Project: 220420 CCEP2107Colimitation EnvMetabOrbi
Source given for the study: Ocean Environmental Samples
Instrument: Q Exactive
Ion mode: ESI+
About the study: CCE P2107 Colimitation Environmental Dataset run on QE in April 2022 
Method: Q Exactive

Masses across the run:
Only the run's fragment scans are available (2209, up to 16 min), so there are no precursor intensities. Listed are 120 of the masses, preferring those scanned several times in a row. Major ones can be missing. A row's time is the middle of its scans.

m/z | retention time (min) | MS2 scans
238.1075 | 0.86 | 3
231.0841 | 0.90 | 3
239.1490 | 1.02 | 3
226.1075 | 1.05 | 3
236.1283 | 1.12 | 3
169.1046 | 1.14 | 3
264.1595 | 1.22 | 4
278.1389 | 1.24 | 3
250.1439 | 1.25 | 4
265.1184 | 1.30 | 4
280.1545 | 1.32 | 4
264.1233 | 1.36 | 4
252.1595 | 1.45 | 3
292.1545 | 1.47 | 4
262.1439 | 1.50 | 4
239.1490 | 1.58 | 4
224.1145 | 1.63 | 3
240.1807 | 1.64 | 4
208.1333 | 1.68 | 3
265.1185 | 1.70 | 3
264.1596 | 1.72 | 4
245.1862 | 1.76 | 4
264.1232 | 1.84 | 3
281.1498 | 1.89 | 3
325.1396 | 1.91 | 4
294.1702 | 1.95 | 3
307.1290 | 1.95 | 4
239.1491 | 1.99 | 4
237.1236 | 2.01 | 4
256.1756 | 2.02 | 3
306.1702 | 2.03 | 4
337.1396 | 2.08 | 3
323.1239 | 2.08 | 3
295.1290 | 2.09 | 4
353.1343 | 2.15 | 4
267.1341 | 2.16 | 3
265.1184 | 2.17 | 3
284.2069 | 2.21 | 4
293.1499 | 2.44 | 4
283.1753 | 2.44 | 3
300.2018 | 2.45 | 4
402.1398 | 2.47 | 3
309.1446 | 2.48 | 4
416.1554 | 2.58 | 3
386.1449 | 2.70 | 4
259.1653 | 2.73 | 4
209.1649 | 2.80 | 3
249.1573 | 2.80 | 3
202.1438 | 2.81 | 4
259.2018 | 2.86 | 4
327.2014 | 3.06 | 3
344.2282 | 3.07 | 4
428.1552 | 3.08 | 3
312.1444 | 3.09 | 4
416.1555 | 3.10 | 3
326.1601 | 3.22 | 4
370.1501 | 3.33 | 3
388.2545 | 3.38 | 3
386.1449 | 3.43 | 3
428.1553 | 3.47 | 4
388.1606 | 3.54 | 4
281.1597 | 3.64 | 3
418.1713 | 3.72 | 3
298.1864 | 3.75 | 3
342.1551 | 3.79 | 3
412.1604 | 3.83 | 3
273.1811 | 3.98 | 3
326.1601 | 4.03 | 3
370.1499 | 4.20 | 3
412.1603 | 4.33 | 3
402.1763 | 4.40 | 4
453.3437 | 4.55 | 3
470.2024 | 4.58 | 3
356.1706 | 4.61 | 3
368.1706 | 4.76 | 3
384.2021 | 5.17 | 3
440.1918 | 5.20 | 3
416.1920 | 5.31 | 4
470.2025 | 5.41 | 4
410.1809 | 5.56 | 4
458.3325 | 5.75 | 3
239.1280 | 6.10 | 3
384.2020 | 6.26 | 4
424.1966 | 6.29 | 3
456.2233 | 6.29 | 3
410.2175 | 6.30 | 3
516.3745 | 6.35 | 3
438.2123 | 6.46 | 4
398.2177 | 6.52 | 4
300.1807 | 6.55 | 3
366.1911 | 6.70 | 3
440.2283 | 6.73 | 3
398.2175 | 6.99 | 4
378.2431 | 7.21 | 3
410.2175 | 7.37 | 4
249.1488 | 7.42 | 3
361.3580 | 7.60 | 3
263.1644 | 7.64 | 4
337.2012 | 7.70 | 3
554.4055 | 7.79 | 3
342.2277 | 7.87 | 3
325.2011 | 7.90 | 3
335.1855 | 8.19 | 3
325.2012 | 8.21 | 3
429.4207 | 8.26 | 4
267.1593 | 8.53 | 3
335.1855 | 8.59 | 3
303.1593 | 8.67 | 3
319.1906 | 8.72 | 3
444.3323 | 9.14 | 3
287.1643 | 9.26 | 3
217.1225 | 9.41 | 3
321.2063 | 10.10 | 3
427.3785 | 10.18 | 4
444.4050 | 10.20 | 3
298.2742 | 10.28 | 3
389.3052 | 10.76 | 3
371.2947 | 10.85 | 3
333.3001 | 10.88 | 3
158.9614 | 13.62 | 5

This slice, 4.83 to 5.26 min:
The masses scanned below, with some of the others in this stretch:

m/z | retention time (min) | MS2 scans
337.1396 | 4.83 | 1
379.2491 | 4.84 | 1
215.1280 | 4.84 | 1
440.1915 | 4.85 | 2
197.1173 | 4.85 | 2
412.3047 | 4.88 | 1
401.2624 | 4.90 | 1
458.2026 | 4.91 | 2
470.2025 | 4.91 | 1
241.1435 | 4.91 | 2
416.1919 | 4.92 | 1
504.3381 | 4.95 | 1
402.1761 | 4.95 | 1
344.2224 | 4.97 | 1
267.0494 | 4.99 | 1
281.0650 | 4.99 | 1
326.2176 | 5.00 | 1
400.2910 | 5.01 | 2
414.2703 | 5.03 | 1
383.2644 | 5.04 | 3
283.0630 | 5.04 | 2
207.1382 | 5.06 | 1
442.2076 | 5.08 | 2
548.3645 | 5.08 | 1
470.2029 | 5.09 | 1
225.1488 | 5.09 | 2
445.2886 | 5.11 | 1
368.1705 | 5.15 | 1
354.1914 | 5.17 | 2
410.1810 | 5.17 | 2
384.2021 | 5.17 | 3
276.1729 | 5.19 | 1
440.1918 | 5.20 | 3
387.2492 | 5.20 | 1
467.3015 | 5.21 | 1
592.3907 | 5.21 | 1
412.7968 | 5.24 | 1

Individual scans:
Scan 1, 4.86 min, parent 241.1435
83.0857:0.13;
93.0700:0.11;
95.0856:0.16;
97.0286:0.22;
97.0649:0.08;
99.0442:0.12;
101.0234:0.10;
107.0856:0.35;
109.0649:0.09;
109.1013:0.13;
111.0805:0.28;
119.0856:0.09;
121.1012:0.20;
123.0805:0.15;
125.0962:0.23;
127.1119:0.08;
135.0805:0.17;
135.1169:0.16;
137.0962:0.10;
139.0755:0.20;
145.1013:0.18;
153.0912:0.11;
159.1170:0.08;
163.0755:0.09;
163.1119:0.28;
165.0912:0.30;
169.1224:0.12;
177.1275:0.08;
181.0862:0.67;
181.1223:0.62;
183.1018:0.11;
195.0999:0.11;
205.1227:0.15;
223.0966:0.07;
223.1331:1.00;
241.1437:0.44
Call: Likely formula C13H20O4 ([M+H]+, ion C13H21O4+). Estimated probability 0.95.
Annotated peaks: 83.0857 = C6H11+ loss of C7H10O4 | 93.0700 = C7H9+ loss of C6H12O4 | 95.0856 = C7H11+ loss of C6H10O4 | 97.0286 = C5H5O2+ loss of C8H16O2 | 97.0649 = C6H9O+ loss of C7H12O3 | 99.0442 = C5H7O2+ loss of C8H14O2 | 101.0234 = C4H5O3+ loss of C9H16O | 107.0856 = C8H11+ loss of C5H10O4 | 109.0649 = C7H9O+ loss of C6H12O3 | 109.1013 = C8H13+ loss of C5H8O4 | 111.0805 = C7H11O+ loss of C6H10O3 | 119.0856 = C9H11+ loss of C4H10O4 | 121.1012 = C9H13+ loss of C4H8O4 | 123.0805 = C8H11O+ loss of C5H10O3 | 125.0962 = C8H13O+ loss of C5H8O3 | 127.1119 = C8H15O+ loss of C5H6O3 | 135.0805 = C9H11O+ loss of C4H10O3 | 135.1169 = C10H15+ loss of C3H6O4 | 137.0962 = C9H13O+ loss of C4H8O3 | 139.0755 = C8H11O2+ loss of C5H10O2 | 153.0912 = C9H13O2+ loss of C4H8O2 | 159.1170 = C12H15+ | 163.0755 = C10H11O2+ | 163.1119 = C11H15O+ loss of C2H6O3 | 165.0912 = C10H13O2+ loss of C3H8O2 | 169.1224 = C10H17O2+ loss of C3H4O2 | 177.1275 = C12H17O+ loss of CH2O2 + H2O | 181.0862 = C10H13O3+ loss of C3H8O | 181.1223 = C11H17O2+ loss of C2H4O2 | 183.1018 = C10H15O3+ loss of C3H6O | 205.1227 = C13H17O2+ loss of 2 H2O | 223.1331 = C13H19O3+ loss of H2O | 241.1437 = precursor

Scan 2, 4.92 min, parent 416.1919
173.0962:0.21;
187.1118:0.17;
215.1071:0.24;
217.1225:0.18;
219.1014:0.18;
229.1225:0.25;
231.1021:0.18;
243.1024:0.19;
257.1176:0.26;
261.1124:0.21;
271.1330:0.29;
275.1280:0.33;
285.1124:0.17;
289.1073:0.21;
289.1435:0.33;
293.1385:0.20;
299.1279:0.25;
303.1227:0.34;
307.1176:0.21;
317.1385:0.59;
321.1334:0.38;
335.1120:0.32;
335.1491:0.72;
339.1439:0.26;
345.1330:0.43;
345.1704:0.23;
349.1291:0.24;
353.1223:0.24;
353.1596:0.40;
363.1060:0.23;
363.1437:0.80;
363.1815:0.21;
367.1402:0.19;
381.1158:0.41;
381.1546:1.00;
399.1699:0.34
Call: Likely formula C19H26O9 ([M+NH4]+, ion C19H30NO9+). Estimated probability 0.95.
Annotated peaks: 173.0962 = C12H13O+ | 187.1118 = C13H15O+ | 215.1071 = C14H15O2+ | 217.1225 = C14H17O2+ loss of C5H13NO7 | 219.1014 = C13H15O3+ loss of C6H15NO6 | 257.1176 = C16H17O3+ | 271.1330 = C17H19O3+ | 275.1280 = C16H19O4+ | 285.1124 = C17H17O4+ | 289.1073 = C16H17O5+ | 289.1435 = C17H21O4+ | 293.1385 = C16H21O5+ loss of C3H9NO4 | 299.1279 = C18H19O4+ | 303.1227 = C17H19O5+ | 307.1176 = C16H19O6+ | 317.1385 = C18H21O5+ | 321.1334 = C17H21O6+ | 335.1120 = C17H19O7+ | 335.1491 = C18H23O6+ | 339.1439 = C17H23O7+ loss of C2H7NO2 | 345.1330 = C19H21O6+ | 349.1291 = C18H21O7+ | 353.1596 = C18H25O7+ loss of CH5NO2 | 363.1437 = C19H23O7+ loss of 2 H2O + NH3 | 367.1402 = C18H23O8+ | 381.1546 = C19H25O8+ loss of H2O + NH3

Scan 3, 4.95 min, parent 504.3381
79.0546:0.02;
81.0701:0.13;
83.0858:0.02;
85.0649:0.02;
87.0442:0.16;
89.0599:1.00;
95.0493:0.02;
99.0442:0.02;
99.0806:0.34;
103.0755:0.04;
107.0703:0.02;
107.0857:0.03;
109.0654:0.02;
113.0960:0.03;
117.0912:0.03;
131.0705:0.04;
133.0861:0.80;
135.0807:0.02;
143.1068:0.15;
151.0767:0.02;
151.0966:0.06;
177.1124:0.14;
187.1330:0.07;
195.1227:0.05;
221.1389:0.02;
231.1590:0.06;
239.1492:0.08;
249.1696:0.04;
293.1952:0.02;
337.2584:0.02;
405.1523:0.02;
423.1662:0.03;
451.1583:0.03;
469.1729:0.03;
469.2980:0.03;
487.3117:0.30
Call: Likely formula C22H46O11 ([M+NH4]+, ion C22H50NO11+). Estimated probability 0.99. Class: Organooxygen compounds.
Annotated peaks: 81.0701 = C6H9+ | 87.0442 = C4H7O2+ | 89.0599 = C4H9O2+ | 99.0806 = C6H11O+ | 131.0705 = C6H11O3+ | 133.0861 = C6H13O3+ | 143.1068 = C8H15O2+ | 151.0966 = C6H15O4+ | 177.1124 = C8H17O4+ | 187.1330 = C10H19O3+ | 195.1227 = C8H19O5+ | 231.1590 = C12H23O4+ | 239.1492 = C10H23O6+ | 487.3117 = C22H47O11+ loss of NH3

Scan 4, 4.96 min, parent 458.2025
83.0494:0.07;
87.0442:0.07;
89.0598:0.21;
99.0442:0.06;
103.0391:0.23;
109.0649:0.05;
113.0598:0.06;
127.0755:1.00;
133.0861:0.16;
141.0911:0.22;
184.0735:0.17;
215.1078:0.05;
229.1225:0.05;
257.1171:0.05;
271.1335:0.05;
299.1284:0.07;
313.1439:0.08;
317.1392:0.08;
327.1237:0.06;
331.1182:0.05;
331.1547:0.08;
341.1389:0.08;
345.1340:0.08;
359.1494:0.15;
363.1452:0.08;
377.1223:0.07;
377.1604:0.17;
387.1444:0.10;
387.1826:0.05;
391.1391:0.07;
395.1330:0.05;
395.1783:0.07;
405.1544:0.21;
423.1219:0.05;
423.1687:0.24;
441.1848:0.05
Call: Likely formula C21H28O10 ([M+NH4]+, ion C21H32NO10+). Estimated probability 0.95.
Annotated peaks: 83.0494 = C5H7O+ | 87.0442 = C4H7O2+ | 89.0598 = C4H9O2+ | 99.0442 = C5H7O2+ | 103.0391 = C4H7O3+ | 109.0649 = C7H9O+ | 113.0598 = C6H9O2+ | 127.0755 = C7H11O2+ | 133.0861 = C6H13O3+ | 141.0911 = C8H13O2+ | 215.1078 = C14H15O2+ | 229.1225 = C15H17O2+ | 299.1284 = C18H19O4+ | 313.1439 = C19H21O4+ | 317.1392 = C18H21O5+ | 327.1237 = C19H19O5+ | 331.1182 = C18H19O6+ | 331.1547 = C19H23O5+ | 341.1389 = C20H21O5+ | 345.1340 = C19H21O6+ | 359.1494 = C20H23O6+ | 363.1452 = C19H23O7+ | 377.1604 = C20H25O7+ | 387.1444 = C21H23O7+ | 391.1391 = C20H23O8+ | 405.1544 = C21H25O8+ loss of 2 H2O + NH3

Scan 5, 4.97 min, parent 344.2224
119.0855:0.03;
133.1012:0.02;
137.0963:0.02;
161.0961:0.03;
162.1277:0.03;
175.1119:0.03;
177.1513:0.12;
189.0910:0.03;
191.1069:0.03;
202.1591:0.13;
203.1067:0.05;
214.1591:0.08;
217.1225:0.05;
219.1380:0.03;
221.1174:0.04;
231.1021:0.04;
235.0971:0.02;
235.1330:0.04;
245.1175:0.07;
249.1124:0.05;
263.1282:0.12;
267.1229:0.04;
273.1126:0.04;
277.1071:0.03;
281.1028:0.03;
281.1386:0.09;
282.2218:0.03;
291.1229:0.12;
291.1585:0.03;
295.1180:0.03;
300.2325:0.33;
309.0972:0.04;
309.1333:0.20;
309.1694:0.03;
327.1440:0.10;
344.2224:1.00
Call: Composition C21H30NO3+; not identified further. Estimated probability 0.94.
Annotated peaks: 119.0855 = C9H11+ | 133.1012 = C10H13+ | 137.0963 = C9H13O+ | 161.0961 = C11H13O+ loss of C10H17NO2 | 162.1277 = C11H16N+ loss of C10H14O3 | 175.1119 = C12H15O+ loss of C9H15NO2 | 177.1513 = C12H19N+• | 189.0910 = C12H13O2+ loss of C9H17NO | 191.1069 = C12H15O2+ loss of C9H15NO | 202.1591 = C14H20N+ loss of C7H10O3 | 203.1067 = C13H15O2+ loss of C8H15NO | 214.1591 = C15H20N+ loss of C6H10O3 | 217.1225 = C14H17O2+ loss of C7H13NO | 219.1380 = C14H19O2+ loss of C7H11NO | 221.1174 = C13H17O3+ loss of C8H13N | 231.1021 = C14H15O3+ loss of C7H15N | 235.1330 = C14H19O3+ loss of C7H11N | 245.1175 = C15H17O3+ loss of C6H13N | 282.2218 = C20H28N+ loss of CH2O3 | 300.2325 = C20H30NO+ loss of CO2 | 344.2224 = precursor

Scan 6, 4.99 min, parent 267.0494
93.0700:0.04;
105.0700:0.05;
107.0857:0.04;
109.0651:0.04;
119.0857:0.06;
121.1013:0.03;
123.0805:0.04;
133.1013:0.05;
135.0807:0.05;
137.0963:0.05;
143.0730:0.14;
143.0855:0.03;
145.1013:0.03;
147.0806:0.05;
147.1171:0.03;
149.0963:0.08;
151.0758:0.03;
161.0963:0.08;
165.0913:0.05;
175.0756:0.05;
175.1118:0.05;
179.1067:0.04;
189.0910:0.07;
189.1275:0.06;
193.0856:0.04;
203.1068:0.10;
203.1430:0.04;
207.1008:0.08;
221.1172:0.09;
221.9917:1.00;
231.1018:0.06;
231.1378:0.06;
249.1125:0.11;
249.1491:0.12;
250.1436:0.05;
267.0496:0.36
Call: Likely formula C12H15BrN2 ([M+H]+, ion C12H16BrN2+). Estimated probability 0.97. Class: Indoles and derivatives.
Annotated peaks: 105.0700 = C8H9+ loss of C4H7BrN2 | 107.0857 = C8H11+ loss of C4H5BrN2 | 119.0857 = C9H11+ loss of C3H5BrN2 | 133.1013 = C10H13+ loss of C2H3BrN2 | 143.0730 = C10H9N+• | 221.9917 = C10H9BrN+ loss of C2H7N | 267.0496 = precursor

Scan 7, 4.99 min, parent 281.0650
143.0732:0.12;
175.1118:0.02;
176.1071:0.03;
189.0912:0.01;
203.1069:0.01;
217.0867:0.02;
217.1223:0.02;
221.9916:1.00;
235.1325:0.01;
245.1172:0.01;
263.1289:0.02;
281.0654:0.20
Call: Composition C13H18BrN2+; not identified further. Estimated probability 0.99.
Annotated peaks: 143.0732 = C10H9N+• | 221.9916 = C10H9BrN+ loss of C3H9N | 281.0654 = precursor
Candidates for C13H18BrN2 [M]+, with the chance of each: 2-(5-bromo-1H-indol-3-yl)ethyl-trimethylazanium, C[N+](C)(C)CCc1c[nH]c2ccc(Br)cc12 0.07 | C[N+](C)(C)CCc1c[nH]c2cc(Br)ccc12 (in silico) 0.06 | not listed 0.87

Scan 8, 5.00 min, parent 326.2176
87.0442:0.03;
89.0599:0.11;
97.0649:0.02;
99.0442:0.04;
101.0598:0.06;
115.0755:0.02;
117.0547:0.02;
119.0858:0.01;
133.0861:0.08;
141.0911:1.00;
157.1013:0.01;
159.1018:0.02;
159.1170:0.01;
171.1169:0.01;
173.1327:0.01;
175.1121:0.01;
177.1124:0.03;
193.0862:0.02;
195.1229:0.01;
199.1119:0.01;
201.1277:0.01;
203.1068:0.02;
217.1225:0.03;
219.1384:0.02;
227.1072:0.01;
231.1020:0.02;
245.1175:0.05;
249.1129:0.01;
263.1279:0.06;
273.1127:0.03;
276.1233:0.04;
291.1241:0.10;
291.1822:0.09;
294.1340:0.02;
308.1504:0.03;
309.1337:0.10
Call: Likely formula C14H28O7 ([M+NH4]+, ion C14H32NO7+). Estimated probability 0.95.
Annotated peaks: 89.0599 = C4H9O2+ | 99.0442 = C5H7O2+ | 101.0598 = C5H9O2+ | 133.0861 = C6H13O3+ loss of C8H19NO4 | 141.0911 = C8H13O2+

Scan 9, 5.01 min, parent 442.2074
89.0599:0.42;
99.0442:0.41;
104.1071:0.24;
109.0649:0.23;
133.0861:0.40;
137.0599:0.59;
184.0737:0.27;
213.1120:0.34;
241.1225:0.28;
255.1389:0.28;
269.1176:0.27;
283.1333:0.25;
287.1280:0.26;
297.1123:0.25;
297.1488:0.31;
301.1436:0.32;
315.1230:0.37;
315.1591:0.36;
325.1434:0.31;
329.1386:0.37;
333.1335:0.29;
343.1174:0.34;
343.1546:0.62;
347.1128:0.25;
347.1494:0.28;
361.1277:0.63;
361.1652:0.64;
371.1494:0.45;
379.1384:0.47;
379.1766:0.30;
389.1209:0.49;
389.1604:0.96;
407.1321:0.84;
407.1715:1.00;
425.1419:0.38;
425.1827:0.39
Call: Composition C21H32NO9+; not identified further. Estimated probability 0.99.
Annotated peaks: 89.0599 = C4H9O2+ | 99.0442 = C5H7O2+ | 109.0649 = C7H9O+ | 133.0861 = C6H13O3+ | 137.0599 = C8H9O2+ | 213.1120 = C11H17O4+ | 241.1225 = C16H17O2+ | 283.1333 = C18H19O3+ | 297.1123 = C18H17O4+ | 297.1488 = C19H21O3+ | 301.1436 = C18H21O4+ | 315.1230 = C18H19O5+ | 315.1591 = C19H23O4+ | 325.1434 = C20H21O4+ | 329.1386 = C19H21O5+ | 333.1335 = C18H21O6+ | 343.1174 = C19H19O6+ | 343.1546 = C20H23O5+ | 347.1128 = C18H19O7+ | 347.1494 = C19H23O6+ | 361.1277 = C19H21O7+ | 361.1652 = C20H25O6+ | 371.1494 = C21H23O6+ | 379.1384 = C19H23O8+ | 379.1766 = C20H27O7+ loss of CH5NO2 | 389.1604 = C21H25O7+ loss of 2 H2O + NH3 | 407.1715 = C21H27O8+ loss of H2O + NH3

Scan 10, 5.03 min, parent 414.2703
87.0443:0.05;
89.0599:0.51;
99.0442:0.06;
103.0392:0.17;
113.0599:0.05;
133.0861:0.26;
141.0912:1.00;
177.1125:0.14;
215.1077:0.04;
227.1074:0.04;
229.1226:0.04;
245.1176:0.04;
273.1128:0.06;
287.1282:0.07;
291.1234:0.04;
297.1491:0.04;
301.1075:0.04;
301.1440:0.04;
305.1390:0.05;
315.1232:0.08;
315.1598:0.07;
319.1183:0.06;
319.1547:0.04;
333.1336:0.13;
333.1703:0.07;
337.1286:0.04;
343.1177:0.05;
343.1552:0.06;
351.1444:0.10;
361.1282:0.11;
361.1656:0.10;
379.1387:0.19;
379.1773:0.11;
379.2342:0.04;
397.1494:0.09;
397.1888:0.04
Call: Likely formula C18H36O9 ([M+NH4]+, ion C18H40NO9+). Estimated probability 0.98.
Annotated peaks: 87.0443 = C4H7O2+ | 89.0599 = C4H9O2+ | 99.0442 = C5H7O2+ | 103.0392 = C4H7O3+ | 113.0599 = C6H9O2+ | 133.0861 = C6H13O3+ | 141.0912 = C8H13O2+ | 177.1125 = C8H17O4+ | 379.2342 = C18H35O8+ loss of H2O + NH3

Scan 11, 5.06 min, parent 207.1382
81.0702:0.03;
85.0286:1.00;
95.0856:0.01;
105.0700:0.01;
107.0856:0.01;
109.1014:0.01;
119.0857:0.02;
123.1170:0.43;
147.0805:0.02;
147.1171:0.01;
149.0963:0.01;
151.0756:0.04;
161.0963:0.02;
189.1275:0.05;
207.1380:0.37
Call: Composition C13H19O2+; not identified further. Estimated probability 1.00.
Annotated peaks: 85.0286 = C4H5O2+ loss of C9H14 | 123.1170 = C9H15+ loss of C4H4O2 | 151.0756 = C9H11O2+ loss of C4H8 | 189.1275 = C13H17O+ loss of H2O | 207.1380 = precursor

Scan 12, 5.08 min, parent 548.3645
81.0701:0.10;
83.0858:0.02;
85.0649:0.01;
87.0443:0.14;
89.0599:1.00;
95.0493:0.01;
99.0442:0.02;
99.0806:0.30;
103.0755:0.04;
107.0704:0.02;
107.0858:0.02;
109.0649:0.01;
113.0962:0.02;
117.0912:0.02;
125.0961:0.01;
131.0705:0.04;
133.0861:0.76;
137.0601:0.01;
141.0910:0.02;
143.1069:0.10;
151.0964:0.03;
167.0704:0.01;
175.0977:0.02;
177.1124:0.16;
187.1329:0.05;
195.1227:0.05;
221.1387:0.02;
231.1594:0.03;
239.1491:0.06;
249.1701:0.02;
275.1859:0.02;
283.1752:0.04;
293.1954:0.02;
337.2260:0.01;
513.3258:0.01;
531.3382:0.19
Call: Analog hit: undecaethylene glycol | OCCOCCOCCOCCOCCOCCOCCOCCOCCOCCOCCO | [M+NH4]+ | delta +28.0313 | +C2H4. So [M+NH4]+ of C24H50O12. The scaffold is a hypothesis.
Annotated peaks: 87.0443 = C4H7O2+ | 89.0599 = C4H9O2+ | 117.0912 = C6H13O2+ | 131.0705 = C6H11O3+ | 133.0861 = C6H13O3+ | 175.0977 = C8H15O4+ | 177.1124 = C8H17O4+ | 221.1387 = C10H21O5+ | 249.1701 = C12H25O5+ | 531.3382 = C24H51O12+ loss of NH3

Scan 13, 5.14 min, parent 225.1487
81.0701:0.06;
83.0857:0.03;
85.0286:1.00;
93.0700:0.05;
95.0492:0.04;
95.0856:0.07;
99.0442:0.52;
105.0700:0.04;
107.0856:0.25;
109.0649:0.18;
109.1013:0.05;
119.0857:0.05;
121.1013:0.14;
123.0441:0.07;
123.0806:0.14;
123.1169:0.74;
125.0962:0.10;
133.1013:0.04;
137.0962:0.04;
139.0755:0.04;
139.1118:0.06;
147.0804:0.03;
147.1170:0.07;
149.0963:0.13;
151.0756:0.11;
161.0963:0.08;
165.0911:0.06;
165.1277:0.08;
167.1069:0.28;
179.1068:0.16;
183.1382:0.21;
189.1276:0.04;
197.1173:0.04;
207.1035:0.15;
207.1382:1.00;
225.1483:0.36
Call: Composition C13H21O3+; not identified further. Estimated probability 1.00.
Annotated peaks: 81.0701 = C6H9+ loss of C7H12O3 | 85.0286 = C4H5O2+ loss of C9H16O | 93.0700 = C7H9+ loss of C6H12O3 | 95.0492 = C6H7O+ loss of C7H14O2 | 95.0856 = C7H11+ loss of C6H10O3 | 99.0442 = C5H7O2+ loss of C8H14O | 107.0856 = C8H11+ loss of C5H10O3 | 109.0649 = C7H9O+ loss of C6H12O2 | 109.1013 = C8H13+ loss of C5H8O3 | 119.0857 = C9H11+ loss of C4H10O3 | 121.1013 = C9H13+ loss of C4H8O3 | 123.0441 = C7H7O2+ loss of C6H14O | 123.0806 = C8H11O+ loss of C5H10O2 | 123.1169 = C9H15+ loss of C4H6O3 | 125.0962 = C8H13O+ loss of C5H8O2 | 137.0962 = C9H13O+ loss of C4H8O2 | 139.0755 = C8H11O2+ loss of C5H10O | 139.1118 = C9H15O+ loss of C4H6O2 | 147.1170 = C11H15+ loss of C2H6O3 | 149.0963 = C10H13O+ loss of C3H8O2 | 151.0756 = C9H11O2+ loss of C4H10O | 161.0963 = C11H13O+ | 165.0911 = C10H13O2+ loss of C3H8O | 165.1277 = C11H17O+ loss of C2H4O2 | 167.1069 = C10H15O2+ loss of C3H6O | 179.1068 = C11H15O2+ loss of C2H6O | 183.1382 = C11H19O2+ loss of C2H2O | 197.1173 = C11H17O3+ loss of C2H4 | 207.1382 = C13H19O2+ loss of H2O | 225.1483 = precursor

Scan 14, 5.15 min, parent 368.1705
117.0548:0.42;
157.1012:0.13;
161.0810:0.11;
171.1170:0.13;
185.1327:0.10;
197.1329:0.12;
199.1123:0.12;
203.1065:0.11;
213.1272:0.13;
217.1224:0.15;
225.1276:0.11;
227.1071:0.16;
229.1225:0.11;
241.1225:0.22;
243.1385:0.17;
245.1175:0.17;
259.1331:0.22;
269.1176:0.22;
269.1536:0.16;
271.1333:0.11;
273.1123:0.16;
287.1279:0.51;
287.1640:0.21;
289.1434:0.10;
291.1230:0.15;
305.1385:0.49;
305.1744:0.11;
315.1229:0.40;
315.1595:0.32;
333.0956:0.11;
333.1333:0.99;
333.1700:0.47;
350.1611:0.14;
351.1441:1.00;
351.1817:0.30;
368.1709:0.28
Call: Composition C18H26NO7+; not identified further. Estimated probability 1.00.
Annotated peaks: 117.0548 = C5H9O3+ | 157.1012 = C12H13+ | 161.0810 = C7H13O4+ | 171.1170 = C13H15+ loss of C5H11NO7 | 185.1327 = C14H17+ loss of C4H9NO7 | 197.1329 = C15H17+ loss of C3H9NO7 | 199.1123 = C14H15O+ loss of C4H11NO6 | 203.1065 = C13H15O2+ loss of C5H11NO5 | 213.1272 = C15H17O+ loss of C3H9NO6 | 217.1224 = C14H17O2+ loss of C4H9NO5 | 225.1276 = C16H17O+ | 227.1071 = C15H15O2+ | 229.1225 = C15H17O2+ loss of C3H9NO5 | 241.1225 = C16H17O2+ | 243.1385 = C16H19O2+ loss of C2H7NO5 | 245.1175 = C15H17O3+ loss of C3H9NO4 | 259.1331 = C16H19O3+ loss of C2H7NO4 | 269.1176 = C17H17O3+ | 271.1333 = C17H19O3+ | 273.1123 = C16H17O4+ | 287.1279 = C17H19O4+ | 289.1434 = C17H21O4+ loss of CH5NO3 | 291.1230 = C16H19O5+ loss of C2H7NO2 | 305.1385 = C17H21O5+ loss of CH5NO2 | 315.1229 = C18H19O5+ loss of 2 H2O + NH3 | 333.1333 = C18H21O6+ loss of H2O + NH3 | 350.1611 = C18H24NO6+ loss of H2O | 351.1441 = C18H23O7+ loss of NH3 | 368.1709 = precursor

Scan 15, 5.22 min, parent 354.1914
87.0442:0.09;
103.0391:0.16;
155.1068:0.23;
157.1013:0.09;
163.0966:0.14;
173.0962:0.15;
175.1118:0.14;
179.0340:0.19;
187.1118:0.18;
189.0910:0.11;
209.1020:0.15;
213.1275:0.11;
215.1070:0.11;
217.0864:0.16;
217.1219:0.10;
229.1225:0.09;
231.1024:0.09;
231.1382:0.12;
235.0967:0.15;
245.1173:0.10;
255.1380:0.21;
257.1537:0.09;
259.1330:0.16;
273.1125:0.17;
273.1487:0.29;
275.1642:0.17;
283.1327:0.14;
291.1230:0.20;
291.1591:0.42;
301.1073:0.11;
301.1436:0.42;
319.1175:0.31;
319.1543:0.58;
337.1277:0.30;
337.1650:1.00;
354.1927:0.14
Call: Likely formula C18H24O6 ([M+NH4]+, ion C18H28NO6+). Estimated probability 0.96.
Annotated peaks: 87.0442 = C4H7O2+ | 103.0391 = C4H7O3+ | 155.1068 = C9H15O2+ loss of C9H13NO4 | 157.1013 = C12H13+ loss of C6H15NO6 | 163.0966 = C7H15O4+ loss of C11H13NO2 | 173.0962 = C12H13O+ loss of C6H15NO5 | 175.1118 = C12H15O+ loss of C6H13NO5 | 179.0340 = C9H7O4+ loss of C9H21NO2 | 187.1118 = C13H15O+ loss of C5H13NO5 | 189.0910 = C12H13O2+ loss of C6H15NO4 | 209.1020 = C8H17O6+ loss of C10H11N | 213.1275 = C15H17O+ | 217.1219 = C14H17O2+ loss of C4H11NO4 | 229.1225 = C15H17O2+ | 231.1382 = C15H19O2+ loss of C3H9NO4 | 235.0967 = C13H15O4+ loss of C5H13NO2 | 245.1173 = C15H17O3+ | 255.1380 = C17H19O2+ | 257.1537 = C17H21O2+ | 259.1330 = C16H19O3+ | 273.1125 = C16H17O4+ | 273.1487 = C17H21O3+ | 275.1642 = C17H23O3+ loss of CH5NO3 | 283.1327 = C18H19O3+ | 291.1230 = C16H19O5+ | 291.1591 = C17H23O4+ loss of CH5NO2 | 301.1436 = C18H21O4+ loss of 2 H2O + NH3 | 319.1543 = C18H23O5+ loss of H2O + NH3 | 337.1650 = C18H25O6+ loss of NH3 | 354.1927 = precursor

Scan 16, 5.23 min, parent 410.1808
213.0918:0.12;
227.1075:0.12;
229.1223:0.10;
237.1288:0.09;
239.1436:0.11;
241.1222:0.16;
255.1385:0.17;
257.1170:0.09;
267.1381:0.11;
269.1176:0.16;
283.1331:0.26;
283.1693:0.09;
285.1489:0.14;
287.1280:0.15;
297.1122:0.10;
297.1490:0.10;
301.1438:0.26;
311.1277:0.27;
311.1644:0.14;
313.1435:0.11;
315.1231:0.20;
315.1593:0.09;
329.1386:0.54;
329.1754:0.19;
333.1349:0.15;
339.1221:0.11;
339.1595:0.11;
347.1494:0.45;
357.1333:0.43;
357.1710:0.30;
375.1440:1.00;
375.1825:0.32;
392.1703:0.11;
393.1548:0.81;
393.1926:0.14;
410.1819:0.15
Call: Likely formula C20H24O8 ([M+NH4]+, ion C20H28NO8+). Estimated probability 0.96.
Annotated peaks: 213.0918 = C14H13O2+ loss of C6H15NO6 | 227.1075 = C15H15O2+ loss of C5H13NO6 | 229.1223 = C15H17O2+ loss of C5H11NO6 | 239.1436 = C17H19O+ loss of C3H9NO7 | 241.1222 = C16H17O2+ loss of C4H11NO6 | 255.1385 = C17H19O2+ loss of C3H9NO6 | 257.1170 = C16H17O3+ loss of C4H11NO5 | 267.1381 = C18H19O2+ | 269.1176 = C17H17O3+ | 283.1331 = C18H19O3+ | 283.1693 = C19H23O2+ loss of CH5NO6 | 285.1489 = C18H21O3+ loss of C2H7NO5 | 287.1280 = C17H19O4+ loss of C3H9NO4 | 297.1122 = C18H17O4+ | 297.1490 = C19H21O3+ | 301.1438 = C18H21O4+ loss of C2H7NO4 | 311.1277 = C19H19O4+ | 313.1435 = C19H21O4+ | 315.1231 = C18H19O5+ | 315.1593 = C19H23O4+ loss of CH5NO4 | 329.1386 = C19H21O5+ | 347.1494 = C19H23O6+ loss of CH5NO2 | 357.1333 = C20H21O6+ loss of 2 H2O + NH3 | 375.1440 = C20H23O7+ loss of H2O + NH3 | 392.1703 = C20H26NO7+ loss of H2O | 393.1548 = C20H25O8+ loss of NH3 | 410.1819 = precursor

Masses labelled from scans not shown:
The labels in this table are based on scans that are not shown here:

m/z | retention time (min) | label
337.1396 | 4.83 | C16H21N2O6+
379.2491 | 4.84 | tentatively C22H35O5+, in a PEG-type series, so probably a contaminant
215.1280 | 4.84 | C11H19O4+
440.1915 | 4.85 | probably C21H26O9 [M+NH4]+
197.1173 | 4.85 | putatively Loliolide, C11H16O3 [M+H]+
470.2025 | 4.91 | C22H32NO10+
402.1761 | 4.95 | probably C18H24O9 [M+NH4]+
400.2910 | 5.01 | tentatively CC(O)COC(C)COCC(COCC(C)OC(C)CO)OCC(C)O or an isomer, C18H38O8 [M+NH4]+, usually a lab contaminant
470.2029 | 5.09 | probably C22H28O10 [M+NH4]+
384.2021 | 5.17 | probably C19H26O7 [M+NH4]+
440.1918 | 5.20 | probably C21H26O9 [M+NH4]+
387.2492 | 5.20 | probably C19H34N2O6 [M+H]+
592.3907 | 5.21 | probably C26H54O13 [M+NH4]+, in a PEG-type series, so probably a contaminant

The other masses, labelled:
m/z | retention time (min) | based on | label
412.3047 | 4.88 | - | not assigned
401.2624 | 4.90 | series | probably a PEG-type polymer or detergent, in a series 44.026 Da apart in neutral mass
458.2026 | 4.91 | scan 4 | probably C21H28O10 [M+NH4]+
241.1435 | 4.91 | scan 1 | probably C13H20O4 [M+H]+
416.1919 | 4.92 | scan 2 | probably C19H26O9 [M+NH4]+
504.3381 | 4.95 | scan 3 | probably C22H46O11 [M+NH4]+, in a PEG-type series, so probably a contaminant
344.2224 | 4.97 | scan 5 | C21H30NO3+
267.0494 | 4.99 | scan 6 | probably C12H15BrN2 [M+H]+
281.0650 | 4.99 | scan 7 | C13H18BrN2+
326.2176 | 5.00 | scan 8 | probably C14H28O7 [M+NH4]+
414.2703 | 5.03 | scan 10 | probably C18H36O9 [M+NH4]+
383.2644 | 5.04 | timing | probably [M+H]+ of the molecule that gives 400.2910 (tentatively CC(O)COC(C)COCC(COCC(C)OC(C)CO)OCC(C)O or an isomer), usually a lab contaminant
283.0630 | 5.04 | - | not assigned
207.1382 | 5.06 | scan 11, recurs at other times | C13H19O2+ (perhaps background, or a peak's tail)
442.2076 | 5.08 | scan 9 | C21H32NO9+
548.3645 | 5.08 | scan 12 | probably C24H50O12 [M+NH4]+, in a PEG-type series, so probably a contaminant
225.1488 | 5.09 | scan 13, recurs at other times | C13H21O3+ (perhaps background, or a peak's tail)
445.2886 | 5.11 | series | probably a PEG-type polymer or detergent, in a series 44.026 Da apart in neutral mass
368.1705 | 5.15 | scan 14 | C18H26NO7+
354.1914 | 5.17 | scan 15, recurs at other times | probably C18H24O6 [M+NH4]+ (perhaps background, or a peak's tail)
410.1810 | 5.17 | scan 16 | probably C20H24O8 [M+NH4]+
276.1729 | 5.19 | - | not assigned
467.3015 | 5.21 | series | probably a PEG-type polymer or detergent, in a series 44.026 Da apart in neutral mass
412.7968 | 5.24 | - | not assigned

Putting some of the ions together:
- At 5.01 min, 2 masses probably come from one molecule, tentatively CC(O)COC(C)COCC(COCC(C)OC(C)CO)OCC(C)O or an isomer (C18H38O8), usually a lab contaminant: 400.2910 [M+NH4]+ and 383.2644 [M+H]+.